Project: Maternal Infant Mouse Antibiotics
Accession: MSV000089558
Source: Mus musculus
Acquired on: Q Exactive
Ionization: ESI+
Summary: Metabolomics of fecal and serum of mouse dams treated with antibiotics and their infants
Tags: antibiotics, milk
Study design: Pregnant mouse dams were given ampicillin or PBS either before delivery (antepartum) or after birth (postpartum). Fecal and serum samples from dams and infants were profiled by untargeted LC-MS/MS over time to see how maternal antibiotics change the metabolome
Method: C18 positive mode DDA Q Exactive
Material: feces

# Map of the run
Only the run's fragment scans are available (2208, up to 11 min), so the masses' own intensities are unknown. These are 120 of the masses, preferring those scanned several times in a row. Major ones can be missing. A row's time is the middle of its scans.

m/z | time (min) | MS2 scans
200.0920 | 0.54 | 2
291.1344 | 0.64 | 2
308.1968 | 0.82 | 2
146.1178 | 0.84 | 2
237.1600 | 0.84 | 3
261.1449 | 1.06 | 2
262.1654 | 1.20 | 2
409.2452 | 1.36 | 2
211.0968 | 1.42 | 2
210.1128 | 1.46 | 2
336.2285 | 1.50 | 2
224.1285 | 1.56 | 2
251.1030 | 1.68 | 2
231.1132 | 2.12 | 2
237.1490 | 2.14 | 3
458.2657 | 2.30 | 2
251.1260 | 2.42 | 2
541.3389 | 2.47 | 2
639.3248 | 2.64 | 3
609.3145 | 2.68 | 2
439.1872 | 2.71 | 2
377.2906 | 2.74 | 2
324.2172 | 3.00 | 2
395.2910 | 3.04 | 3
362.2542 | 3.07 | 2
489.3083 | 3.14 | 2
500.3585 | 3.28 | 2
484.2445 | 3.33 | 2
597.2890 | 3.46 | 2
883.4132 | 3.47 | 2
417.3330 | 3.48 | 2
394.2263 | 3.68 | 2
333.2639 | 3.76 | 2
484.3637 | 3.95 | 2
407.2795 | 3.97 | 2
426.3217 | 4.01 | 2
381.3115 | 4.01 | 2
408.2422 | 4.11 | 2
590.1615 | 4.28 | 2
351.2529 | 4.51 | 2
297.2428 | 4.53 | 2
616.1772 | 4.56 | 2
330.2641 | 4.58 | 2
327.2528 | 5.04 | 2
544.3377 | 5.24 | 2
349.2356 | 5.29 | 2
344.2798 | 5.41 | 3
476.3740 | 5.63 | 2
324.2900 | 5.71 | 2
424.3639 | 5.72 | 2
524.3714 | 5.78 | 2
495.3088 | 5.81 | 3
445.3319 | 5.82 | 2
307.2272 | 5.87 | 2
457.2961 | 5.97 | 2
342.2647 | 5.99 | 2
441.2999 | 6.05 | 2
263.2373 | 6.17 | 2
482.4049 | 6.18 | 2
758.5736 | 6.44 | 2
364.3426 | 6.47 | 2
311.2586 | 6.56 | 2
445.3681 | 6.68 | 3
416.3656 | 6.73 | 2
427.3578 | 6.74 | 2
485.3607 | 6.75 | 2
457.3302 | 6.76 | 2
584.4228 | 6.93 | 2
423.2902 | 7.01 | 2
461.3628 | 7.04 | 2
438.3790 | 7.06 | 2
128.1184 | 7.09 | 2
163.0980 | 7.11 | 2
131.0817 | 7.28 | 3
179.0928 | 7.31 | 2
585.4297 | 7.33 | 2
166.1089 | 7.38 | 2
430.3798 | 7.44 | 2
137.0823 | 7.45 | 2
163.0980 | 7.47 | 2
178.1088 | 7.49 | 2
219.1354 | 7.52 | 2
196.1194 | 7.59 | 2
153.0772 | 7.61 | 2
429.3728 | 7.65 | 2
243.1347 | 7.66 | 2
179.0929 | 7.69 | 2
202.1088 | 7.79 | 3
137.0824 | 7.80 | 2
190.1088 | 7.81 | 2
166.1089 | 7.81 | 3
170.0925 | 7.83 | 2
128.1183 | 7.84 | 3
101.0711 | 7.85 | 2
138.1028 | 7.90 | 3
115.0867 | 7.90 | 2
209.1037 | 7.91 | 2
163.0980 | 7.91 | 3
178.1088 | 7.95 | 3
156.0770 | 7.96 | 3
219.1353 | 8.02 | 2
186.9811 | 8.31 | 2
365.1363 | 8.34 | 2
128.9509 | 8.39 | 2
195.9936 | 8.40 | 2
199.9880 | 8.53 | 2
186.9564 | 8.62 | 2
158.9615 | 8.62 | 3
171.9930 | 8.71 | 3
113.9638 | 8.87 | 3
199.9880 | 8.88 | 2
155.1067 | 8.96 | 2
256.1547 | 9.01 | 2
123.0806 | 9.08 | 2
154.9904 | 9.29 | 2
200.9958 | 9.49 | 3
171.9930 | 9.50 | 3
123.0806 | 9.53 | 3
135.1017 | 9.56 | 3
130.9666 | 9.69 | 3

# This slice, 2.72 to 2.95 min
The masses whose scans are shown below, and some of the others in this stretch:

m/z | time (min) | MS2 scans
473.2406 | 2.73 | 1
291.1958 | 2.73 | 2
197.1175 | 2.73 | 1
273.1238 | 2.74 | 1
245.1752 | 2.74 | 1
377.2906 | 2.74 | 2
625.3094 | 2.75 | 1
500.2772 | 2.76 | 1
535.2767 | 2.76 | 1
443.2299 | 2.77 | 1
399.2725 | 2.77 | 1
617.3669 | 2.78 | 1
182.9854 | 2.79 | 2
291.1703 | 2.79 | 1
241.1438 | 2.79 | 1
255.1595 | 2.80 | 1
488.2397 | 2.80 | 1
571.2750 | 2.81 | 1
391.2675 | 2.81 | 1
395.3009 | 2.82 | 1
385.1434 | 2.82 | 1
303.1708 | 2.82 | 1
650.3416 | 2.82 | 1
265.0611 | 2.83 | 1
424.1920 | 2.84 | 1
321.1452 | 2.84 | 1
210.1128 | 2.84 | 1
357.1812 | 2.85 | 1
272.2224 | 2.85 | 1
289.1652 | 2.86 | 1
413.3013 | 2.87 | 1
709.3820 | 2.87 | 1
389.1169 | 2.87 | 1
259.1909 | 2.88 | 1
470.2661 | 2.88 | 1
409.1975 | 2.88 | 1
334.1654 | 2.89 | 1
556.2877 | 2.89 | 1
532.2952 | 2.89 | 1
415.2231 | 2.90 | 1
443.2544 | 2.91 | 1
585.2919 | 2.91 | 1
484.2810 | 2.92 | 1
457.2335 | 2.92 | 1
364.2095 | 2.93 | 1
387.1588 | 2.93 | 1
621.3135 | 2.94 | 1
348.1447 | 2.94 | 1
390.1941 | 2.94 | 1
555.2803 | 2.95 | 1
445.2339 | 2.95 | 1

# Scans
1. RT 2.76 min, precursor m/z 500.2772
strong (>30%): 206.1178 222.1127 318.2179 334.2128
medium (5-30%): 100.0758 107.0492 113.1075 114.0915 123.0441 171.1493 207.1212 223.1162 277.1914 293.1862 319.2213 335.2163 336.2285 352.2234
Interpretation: C27H38N3O6+; most likely C27H37N3O6 as [M+H]+. No structure assigned. Class: Phenols.
Candidates for C27H37N3O6 [M+H]+, with the chance of each: CC(=O)NCCCCN(CCCNC(=O)CCc1ccc(O)cc1)C(=O)CCc1ccc(O)c(O)c1 (in silico) (0.11); CC(=O)NCCCCN(CCCNC(=O)CCc1ccc(O)c(O)c1)C(=O)CCc1ccc(O)cc1 (in silico) (0.03); not listed (0.86)
Assigned peaks: 100.0758 = C5H10NO+; 107.0492 = C7H7O+; 113.1075 = C6H13N2+; 114.0915 = C6H12NO+; 123.0441 = C7H7O2+; 171.1493 = C9H19N2O+; 206.1178 = C12H16NO2+; 222.1127 = C12H16NO3+; 277.1914 = C16H25N2O2+; 293.1862 = C16H25N2O3+; 318.2179 = C18H28N3O2+; 334.2128 = C18H28N3O3+; 336.2285 = C18H30N3O3+; 352.2234 = C18H30N3O4+

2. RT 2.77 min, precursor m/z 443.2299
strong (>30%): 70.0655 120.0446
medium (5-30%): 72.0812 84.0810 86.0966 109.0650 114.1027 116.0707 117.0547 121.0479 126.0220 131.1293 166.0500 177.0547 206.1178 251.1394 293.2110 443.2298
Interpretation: C23H31N4O5+; most likely C23H30N4O5 as [M+H]+. No structure assigned. This scan alone may not settle the call.
Assigned peaks: 70.0655 = C4H8N+; 72.0812 = C4H10N+; 84.0810 = C5H10N+; 86.0966 = C5H12N+; 109.0650 = C7H9O+; 114.1027 = C5H12N3+; 116.0707 = C5H10NO2+; 117.0547 = C5H9O3+; 120.0446 = C7H6NO+; 131.1293 = C5H15N4+; 166.0500 = C8H8NO3+; 177.0547 = C10H9O3+; 206.1178 = C12H16NO2+; 251.1394 = C13H19N2O3+; 443.2298 = precursor

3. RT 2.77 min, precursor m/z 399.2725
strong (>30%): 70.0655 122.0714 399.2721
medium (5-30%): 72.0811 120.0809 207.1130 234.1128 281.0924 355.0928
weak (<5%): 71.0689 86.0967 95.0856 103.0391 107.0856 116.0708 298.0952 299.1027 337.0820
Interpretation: Fragments with one fitting formula: 122.0714 C6H8N3+, 120.0809 C8H10N+, 72.0811 C4H10N+, 70.0655 C4H8N+. Possible markers: 70.0655 (proline immonium). No formula scored well. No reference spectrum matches.

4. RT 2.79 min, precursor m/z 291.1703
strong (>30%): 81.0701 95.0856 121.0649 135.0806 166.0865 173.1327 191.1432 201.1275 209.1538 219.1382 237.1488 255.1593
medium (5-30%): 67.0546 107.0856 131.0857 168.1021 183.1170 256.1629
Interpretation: Fragments with one fitting formula: 173.1327 C13H17+, 166.0865 C9H12NO2+, 135.0806 C9H11O+, 131.0857 C10H11+, 121.0649 C8H9O+, 107.0856 C8H11+, 95.0856 C7H11+, 81.0701 C6H9+, 67.0546 C5H7+. No formula scored well. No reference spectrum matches.

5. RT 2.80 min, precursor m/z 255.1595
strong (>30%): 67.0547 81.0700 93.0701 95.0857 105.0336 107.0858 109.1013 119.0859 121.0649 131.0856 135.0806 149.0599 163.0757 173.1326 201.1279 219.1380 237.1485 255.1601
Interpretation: Ion formula C14H23O4+; adduct and structure open.
Assigned peaks: 67.0547 = C5H7+; 81.0700 = C6H9+; 93.0701 = C7H9+; 95.0857 = C7H11+; 105.0336 = C7H5O+; 107.0858 = C8H11+; 109.1013 = C8H13+; 119.0859 = C9H11+; 121.0649 = C8H9O+; 131.0856 = C10H11+; 135.0806 = C9H11O+; 173.1326 = C13H17+; 201.1279 = C14H17O+ loss of 3 H2O; 219.1380 = C14H19O2+ loss of 2 H2O; 237.1485 = C14H21O3+ loss of H2O; 255.1601 = precursor

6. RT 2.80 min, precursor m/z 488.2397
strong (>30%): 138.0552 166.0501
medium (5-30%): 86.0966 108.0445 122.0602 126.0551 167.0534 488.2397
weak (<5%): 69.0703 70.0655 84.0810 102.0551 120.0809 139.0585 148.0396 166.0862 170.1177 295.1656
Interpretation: Candidate ion formulas, none certain: C25H34N3O7+ 0.50. If right, neutral C25H33N3O7, [M+H]+. Under C25H34N3O7+: assigned product ions: 295.1656 C15H23N2O4+, 166.0501 C8H8NO3+, 138.0552 C7H8NO2+, 126.0551 C6H8NO2+, 122.0602 C7H8NO+, 120.0809 C8H10N+, 108.0445 C6H6NO+, 86.0966 C5H12N+. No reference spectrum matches.

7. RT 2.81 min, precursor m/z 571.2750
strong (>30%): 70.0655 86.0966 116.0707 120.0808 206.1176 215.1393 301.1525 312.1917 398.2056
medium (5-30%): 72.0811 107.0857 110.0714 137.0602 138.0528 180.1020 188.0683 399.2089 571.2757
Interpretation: C27H40N4NaO8+; most likely C27H40N4O8 as [M+Na]+. No structure assigned. Another ion of the same compound would help confirm this.
Assigned peaks: 70.0655 = C4H8N+; 72.0811 = C4H10N+; 86.0966 = C5H12N+; 107.0857 = C8H11+; 110.0714 = C5H8N3+; 116.0707 = C5H10NO2+; 120.0808 = C8H10N+; 137.0602 = C8H9O2+; 138.0528 = C5H9NNaO2+; 180.1020 = C10H14NO2+; 188.0683 = C9H11NNaO2+; 206.1176 = C12H16NO2+; 215.1393 = C10H19N2O3+; 301.1525 = C15H22N2NaO3+; 312.1917 = C15H26N3O4+; 398.2056 = C20H29N3NaO4+; 571.2757 = precursor

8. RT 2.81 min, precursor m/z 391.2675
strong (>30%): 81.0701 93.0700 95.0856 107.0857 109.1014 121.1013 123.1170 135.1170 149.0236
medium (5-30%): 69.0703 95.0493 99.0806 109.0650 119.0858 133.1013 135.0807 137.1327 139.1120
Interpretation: Fragments with one fitting formula: 139.1120 C9H15O+, 137.1327 C10H17+, 135.1170 C10H15+, 135.0807 C9H11O+, 133.1013 C10H13+, 123.1170 C9H15+, 119.0858 C9H11+, 109.1014 C8H13+, 109.0650 C7H9O+, 107.0857 C8H11+, 99.0806 C6H11O+, 95.0856 C7H11+, 95.0493 C6H7O+, 93.0700 C7H9+, 81.0701 C6H9+, 69.0703 C5H9+. No formula scored well. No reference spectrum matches.

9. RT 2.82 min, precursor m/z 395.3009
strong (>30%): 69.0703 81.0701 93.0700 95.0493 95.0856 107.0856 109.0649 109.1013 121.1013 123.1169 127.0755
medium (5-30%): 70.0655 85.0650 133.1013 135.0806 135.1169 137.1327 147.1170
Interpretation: Fragments with one fitting formula: 147.1170 C11H15+, 137.1327 C10H17+, 135.1169 C10H15+, 135.0806 C9H11O+, 133.1013 C10H13+, 127.0755 C7H11O2+, 123.1169 C9H15+, 109.1013 C8H13+, 109.0649 C7H9O+, 107.0856 C8H11+, 95.0856 C7H11+, 95.0493 C6H7O+, 93.0700 C7H9+, 85.0650 C5H9O+, 81.0701 C6H9+, 70.0655 C4H8N+, 69.0703 C5H9+. Possible markers: 70.0655 (proline immonium). No formula scored well. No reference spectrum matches.

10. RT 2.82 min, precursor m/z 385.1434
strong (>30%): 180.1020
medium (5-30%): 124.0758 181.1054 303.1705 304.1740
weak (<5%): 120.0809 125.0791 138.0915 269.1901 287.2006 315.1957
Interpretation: Candidate ion formulas, none certain: C17H25N2O6S+ 0.70. If right, neutral C17H24N2O6S, [M+H]+. Under C17H25N2O6S+: assigned ions: 303.1705 C17H23N2O3+, 180.1020 C10H14NO2+, 124.0758 C7H10NO+. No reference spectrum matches.

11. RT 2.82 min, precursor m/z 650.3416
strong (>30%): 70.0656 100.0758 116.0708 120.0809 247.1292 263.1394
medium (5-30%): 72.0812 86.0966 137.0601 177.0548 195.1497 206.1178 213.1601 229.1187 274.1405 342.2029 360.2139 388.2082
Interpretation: C31H48N5O10+; most likely C31H47N5O10 as [M+H]+. No structure assigned.
Assigned peaks: 70.0656 = C4H8N+; 72.0812 = C4H10N+; 86.0966 = C5H12N+; 100.0758 = C5H10NO+; 116.0708 = C5H10NO2+; 120.0809 = C8H10N+; 137.0601 = C8H9O2+; 177.0548 = C10H9O3+; 195.1497 = C11H19N2O+; 206.1178 = C12H16NO2+; 213.1601 = C11H21N2O2+; 229.1187 = C10H17N2O4+; 247.1292 = C10H19N2O5+; 263.1394 = C14H19N2O3+; 274.1405 = C11H20N3O5+; 342.2029 = C16H28N3O5+; 360.2139 = C16H30N3O6+; 388.2082 = C17H30N3O7+

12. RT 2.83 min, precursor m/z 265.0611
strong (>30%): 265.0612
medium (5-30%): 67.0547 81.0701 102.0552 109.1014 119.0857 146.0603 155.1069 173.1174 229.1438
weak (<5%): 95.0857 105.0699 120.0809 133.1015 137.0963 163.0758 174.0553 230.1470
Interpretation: Fragments with one fitting formula: 137.0963 C9H13O+, 133.1015 C10H13+, 119.0857 C9H11+, 105.0699 C8H9+, 102.0552 C4H8NO2+, 95.0857 C7H11+, 81.0701 C6H9+, 67.0547 C5H7+. No formula scored well. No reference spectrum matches.

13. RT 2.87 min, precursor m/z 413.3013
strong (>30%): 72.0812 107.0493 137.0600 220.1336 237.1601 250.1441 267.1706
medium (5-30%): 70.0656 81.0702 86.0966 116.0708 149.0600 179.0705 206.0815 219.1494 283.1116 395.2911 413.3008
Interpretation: Ion formula probably C22H41N2O5+.
Assigned peaks: 70.0656 = C4H8N+; 72.0812 = C4H10N+; 81.0702 = C6H9+; 86.0966 = C5H12N+; 107.0493 = C7H7O+; 116.0708 = C5H10NO2+; 137.0600 = C8H9O2+; 149.0600 = C9H9O2+; 179.0705 = C10H11O3+; 206.0815 = C11H12NO3+; 219.1494 = C13H19N2O+; 220.1336 = C13H18NO2+; 237.1601 = C13H21N2O2+; 267.1706 = C14H23N2O3+; 395.2911 = C22H39N2O4+ loss of H2O; 413.3008 = precursor

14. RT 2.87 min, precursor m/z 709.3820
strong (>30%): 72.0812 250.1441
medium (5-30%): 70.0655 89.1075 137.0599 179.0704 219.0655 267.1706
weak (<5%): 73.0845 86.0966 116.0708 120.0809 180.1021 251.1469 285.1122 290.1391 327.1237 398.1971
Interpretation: Fragments with one fitting formula: 137.0599 C8H9O2+, 89.1075 C4H13N2+, 72.0812 C4H10N+, 70.0655 C4H8N+. No formula scored well. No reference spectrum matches.

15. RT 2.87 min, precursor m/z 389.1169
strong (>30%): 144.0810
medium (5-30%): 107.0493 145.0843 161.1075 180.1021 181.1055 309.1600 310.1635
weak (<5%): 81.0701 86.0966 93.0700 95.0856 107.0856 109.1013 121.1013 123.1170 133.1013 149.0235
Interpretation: C19H21N2O5S+; most likely C19H20N2O5S as [M+H]+. No structure assigned.
Candidates for C19H20N2O5S [M+H]+, with the chance of each: O=C(CCc1ccc(OS(=O)(=O)O)cc1)NCCc1c[nH]c2ccccc12 (in silico) (0.22); not listed (0.78)
Assigned peaks: 81.0701 = C6H9+; 86.0966 = C5H12N+; 95.0856 = C7H11+; 107.0493 = C7H7O+; 109.1013 = C8H13+; 144.0810 = C10H10N+; 149.0235 = C8H5O3+; 161.1075 = C10H13N2+; 180.1021 = C10H14NO2+; 181.1055 = C11H17S+; 309.1600 = C19H21N2O2+ loss of SO3

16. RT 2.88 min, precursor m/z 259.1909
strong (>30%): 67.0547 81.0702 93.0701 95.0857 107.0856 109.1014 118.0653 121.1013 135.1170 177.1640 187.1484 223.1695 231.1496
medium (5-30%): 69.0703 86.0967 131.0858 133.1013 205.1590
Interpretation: Precursor loses 2 H2O to 223.1695, 3 H2O to 205.1590. Fragments with one fitting formula: 118.0653 C8H8N+, 109.1014 C8H13+, 95.0857 C7H11+, 86.0967 C5H12N+, 81.0702 C6H9+, 69.0703 C5H9+, 67.0547 C5H7+. Possible markers: 86.0967 (leucine or isoleucine immonium). No formula scored well. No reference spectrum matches.

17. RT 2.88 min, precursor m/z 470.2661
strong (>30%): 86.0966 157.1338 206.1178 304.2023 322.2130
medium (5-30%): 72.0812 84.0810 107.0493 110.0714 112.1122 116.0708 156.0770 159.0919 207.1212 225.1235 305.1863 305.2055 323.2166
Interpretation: Ion formula probably C26H36N3O5+.
Candidates for C26H35N3O5 [M+H]+, with the chance of each: O=CNCCCCN(CCCNC(=O)CCc1ccc(O)cc1)C(=O)CCc1ccc(O)cc1 (in silico) (0.13); not listed (0.87)
Assigned peaks: 72.0812 = C4H10N+; 84.0810 = C5H10N+; 86.0966 = C5H12N+; 107.0493 = C7H7O+; 110.0714 = C5H8N3+; 112.1122 = C7H14N+; 116.0708 = C5H10NO2+; 156.0770 = C6H10N3O2+; 157.1338 = C8H17N2O+; 159.0919 = C10H11N2+; 206.1178 = C12H16NO2+; 225.1235 = C11H17N2O3+; 304.2023 = C17H26N3O2+; 305.1863 = C17H25N2O3+; 322.2130 = C17H28N3O3+

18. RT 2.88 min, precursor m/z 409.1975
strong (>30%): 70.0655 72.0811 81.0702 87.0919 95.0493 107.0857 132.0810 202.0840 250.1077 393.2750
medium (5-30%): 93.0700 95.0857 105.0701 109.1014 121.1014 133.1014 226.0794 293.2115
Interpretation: Candidate ion formulas, none certain: C20H29N2O7+ 0.52. If right, neutral C20H28N2O7, [M+H]+. Under C20H29N2O7+: peaks explained: 293.2115 C18H29O3+, 250.1077 C13H16NO4+, 133.1014 C10H13+, 132.0810 C9H10N+, 109.1014 C8H13+, 107.0857 C8H11+, 105.0701 C8H9+, 95.0857 C7H11+, 95.0493 C6H7O+, 93.0700 C7H9+, 87.0919 C4H11N2+, 81.0702 C6H9+, 72.0811 C4H10N+, 70.0655 C4H8N+. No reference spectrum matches.

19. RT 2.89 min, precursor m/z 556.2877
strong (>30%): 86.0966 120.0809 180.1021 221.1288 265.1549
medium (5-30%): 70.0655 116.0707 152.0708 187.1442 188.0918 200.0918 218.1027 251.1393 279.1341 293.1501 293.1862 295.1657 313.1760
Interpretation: C26H42N3O10+; most likely C26H41N3O10 as [M+H]+. No structure assigned.
Candidates for C26H41N3O10 [M+H]+, with the chance of each: COC(=O)C(Cc1ccccc1)NC(=O)C(CC(C)C)NC(=O)C(NCC(=O)C(O)C(O)C(O)CO)C(C)O (in silico) (0.17); not listed (0.83)
Assigned peaks: 70.0655 = C4H8N+; 86.0966 = C5H12N+; 116.0707 = C5H10NO2+; 120.0809 = C8H10N+; 152.0708 = C8H10NO2+; 180.1021 = C10H14NO2+; 187.1442 = C9H19N2O2+; 188.0918 = C8H14NO4+; 200.0918 = C9H14NO4+; 218.1027 = C9H16NO5+; 221.1288 = C12H17N2O2+; 251.1393 = C13H19N2O3+; 265.1549 = C14H21N2O3+; 279.1341 = C14H19N2O4+; 293.1501 = C15H21N2O4+; 293.1862 = C16H25N2O3+; 295.1657 = C15H23N2O4+; 313.1760 = C15H25N2O5+

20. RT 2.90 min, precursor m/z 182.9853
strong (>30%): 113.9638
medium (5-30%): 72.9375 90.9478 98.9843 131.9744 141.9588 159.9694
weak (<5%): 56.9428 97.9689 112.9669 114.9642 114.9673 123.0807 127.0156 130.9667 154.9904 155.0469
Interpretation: Reads as inorganic or metal-containing ion.

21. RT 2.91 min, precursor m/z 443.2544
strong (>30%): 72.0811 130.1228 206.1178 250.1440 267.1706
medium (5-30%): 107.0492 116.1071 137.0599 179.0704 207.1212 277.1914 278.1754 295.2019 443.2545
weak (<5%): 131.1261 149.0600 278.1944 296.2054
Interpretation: C25H35N2O5+; most likely C25H34N2O5 as [M+H]+. No structure assigned.
Candidates for C25H34N2O5 [M+H]+, with the chance of each: O=C(CCc1ccc(O)cc1)NCCCN(CCCCO)C(=O)CCc1ccc(O)cc1 (in silico) (0.18); not listed (0.82)
Assigned peaks: 72.0811 = C4H10N+; 107.0492 = C7H7O+; 116.1071 = C6H14NO+; 130.1228 = C7H16NO+; 137.0599 = C8H9O2+; 149.0600 = C9H9O2+; 179.0704 = C10H11O3+; 206.1178 = C12H16NO2+; 250.1440 = C14H20NO3+; 267.1706 = C14H23N2O3+; 277.1914 = C16H25N2O2+; 278.1754 = C16H24NO3+; 295.2019 = C16H27N2O3+; 443.2545 = precursor

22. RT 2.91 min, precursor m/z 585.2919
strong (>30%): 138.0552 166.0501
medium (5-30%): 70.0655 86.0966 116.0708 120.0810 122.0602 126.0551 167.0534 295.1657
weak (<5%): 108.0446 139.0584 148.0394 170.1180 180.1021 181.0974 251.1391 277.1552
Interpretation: Ion formula probably C30H41N4O8+. Another ion of the same compound would help confirm this.
Assigned peaks: 70.0655 = C4H8N+; 86.0966 = C5H12N+; 116.0708 = C5H10NO2+; 120.0810 = C8H10N+; 122.0602 = C7H8NO+; 126.0551 = C6H8NO2+; 138.0552 = C7H8NO2+; 166.0501 = C8H8NO3+; 180.1021 = C10H14NO2+; 251.1391 = C13H19N2O3+; 295.1657 = C15H23N2O4+

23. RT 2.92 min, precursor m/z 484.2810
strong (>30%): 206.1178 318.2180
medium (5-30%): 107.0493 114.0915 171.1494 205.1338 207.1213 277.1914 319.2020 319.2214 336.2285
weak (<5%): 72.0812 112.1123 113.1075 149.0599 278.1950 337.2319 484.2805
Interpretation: [M+H]+ of C27H37N3O5; best candidate, uncertain: CC(=O)NCCCCN(CCCNC(=O)CCc1ccc(O)cc1)C(=O)CCc1ccc(O)cc1. Class: Phenols.
Candidates for C27H37N3O5 [M+H]+, with the chance of each: CC(=O)NCCCCN(CCCNC(=O)CCc1ccc(O)cc1)C(=O)CCc1ccc(O)cc1 (0.66); not listed (0.34)
Assigned peaks: 107.0493 = C7H7O+; 113.1075 = C6H13N2+; 114.0915 = C6H12NO+; 171.1494 = C9H19N2O+; 205.1338 = C12H17N2O+; 206.1178 = C12H16NO2+; 277.1914 = C16H25N2O2+; 318.2180 = C18H28N3O2+; 319.2020 = C18H27N2O3+; 336.2285 = C18H30N3O3+; 484.2805 = precursor

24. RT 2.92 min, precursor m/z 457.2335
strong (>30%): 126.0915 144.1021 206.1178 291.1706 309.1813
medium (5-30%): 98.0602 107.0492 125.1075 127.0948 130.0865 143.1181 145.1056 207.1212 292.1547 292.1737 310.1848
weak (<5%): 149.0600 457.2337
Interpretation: Ion formula probably C25H33N2O6+.
Candidates for C25H32N2O6 [M+H]+, with the chance of each: O=C(O)CCCN(CCCNC(=O)CCc1ccc(O)cc1)C(=O)CCc1ccc(O)cc1 (in silico) (0.12); not listed (0.88)
Assigned peaks: 98.0602 = C5H8NO+; 107.0492 = C7H7O+; 125.1075 = C7H13N2+; 126.0915 = C7H12NO+; 130.0865 = C6H12NO2+; 143.1181 = C7H15N2O+; 144.1021 = C7H14NO2+; 149.0600 = C9H9O2+; 206.1178 = C12H16NO2+; 291.1706 = C16H23N2O3+; 292.1547 = C16H22NO4+; 309.1813 = C16H25N2O4+; 457.2337 = precursor

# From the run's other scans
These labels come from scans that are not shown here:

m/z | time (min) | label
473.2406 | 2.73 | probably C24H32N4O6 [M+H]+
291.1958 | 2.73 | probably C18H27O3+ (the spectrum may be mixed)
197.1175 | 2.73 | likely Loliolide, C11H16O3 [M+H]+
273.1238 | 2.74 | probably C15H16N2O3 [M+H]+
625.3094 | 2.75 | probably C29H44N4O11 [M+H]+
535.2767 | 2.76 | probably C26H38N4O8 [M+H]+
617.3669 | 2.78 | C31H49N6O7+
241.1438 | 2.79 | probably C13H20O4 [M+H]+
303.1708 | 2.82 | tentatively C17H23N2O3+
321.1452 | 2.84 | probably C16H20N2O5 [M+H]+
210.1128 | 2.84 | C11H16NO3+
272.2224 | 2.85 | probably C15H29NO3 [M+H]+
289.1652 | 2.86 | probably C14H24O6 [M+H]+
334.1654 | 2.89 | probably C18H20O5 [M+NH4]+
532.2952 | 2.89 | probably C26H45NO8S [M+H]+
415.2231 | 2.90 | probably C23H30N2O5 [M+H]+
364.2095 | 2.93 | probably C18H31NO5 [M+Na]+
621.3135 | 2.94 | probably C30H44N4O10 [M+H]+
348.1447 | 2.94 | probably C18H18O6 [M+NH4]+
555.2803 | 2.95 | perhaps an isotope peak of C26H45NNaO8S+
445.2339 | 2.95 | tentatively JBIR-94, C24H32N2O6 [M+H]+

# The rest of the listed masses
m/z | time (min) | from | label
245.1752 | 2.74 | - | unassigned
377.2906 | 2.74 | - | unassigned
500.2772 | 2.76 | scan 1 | probably C27H37N3O6 [M+H]+
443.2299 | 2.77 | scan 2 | probably C23H30N4O5 [M+H]+
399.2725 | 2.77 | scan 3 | unassigned
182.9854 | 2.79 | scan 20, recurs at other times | probably an inorganic or metal-containing ion (perhaps background, or a peak's tail)
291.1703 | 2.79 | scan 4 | unassigned
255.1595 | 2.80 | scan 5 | C14H23O4+
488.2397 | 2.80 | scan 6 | unassigned
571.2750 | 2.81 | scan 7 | probably C27H40N4O8 [M+Na]+
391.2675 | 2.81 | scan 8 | unassigned
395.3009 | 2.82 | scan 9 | unassigned
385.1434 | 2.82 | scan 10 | unassigned
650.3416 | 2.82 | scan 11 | probably C31H47N5O10 [M+H]+
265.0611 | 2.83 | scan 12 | unassigned
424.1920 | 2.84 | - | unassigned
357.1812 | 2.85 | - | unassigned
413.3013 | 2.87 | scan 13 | tentatively C22H41N2O5+
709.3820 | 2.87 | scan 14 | unassigned
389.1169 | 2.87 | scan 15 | probably C19H20N2O5S [M+H]+
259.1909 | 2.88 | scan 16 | unassigned
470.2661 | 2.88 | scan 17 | tentatively C26H36N3O5+
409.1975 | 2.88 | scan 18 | unassigned
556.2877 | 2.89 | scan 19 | probably C26H41N3O10 [M+H]+
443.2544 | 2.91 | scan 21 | probably C25H34N2O5 [M+H]+
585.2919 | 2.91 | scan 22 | tentatively C30H41N4O8+
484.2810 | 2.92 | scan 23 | tentatively CC(=O)NCCCCN(CCCNC(=O)CCc1ccc(O)cc1)C(=O)CCc1ccc(O)cc1, C27H37N3O5 [M+H]+
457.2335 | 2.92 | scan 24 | tentatively C25H33N2O6+
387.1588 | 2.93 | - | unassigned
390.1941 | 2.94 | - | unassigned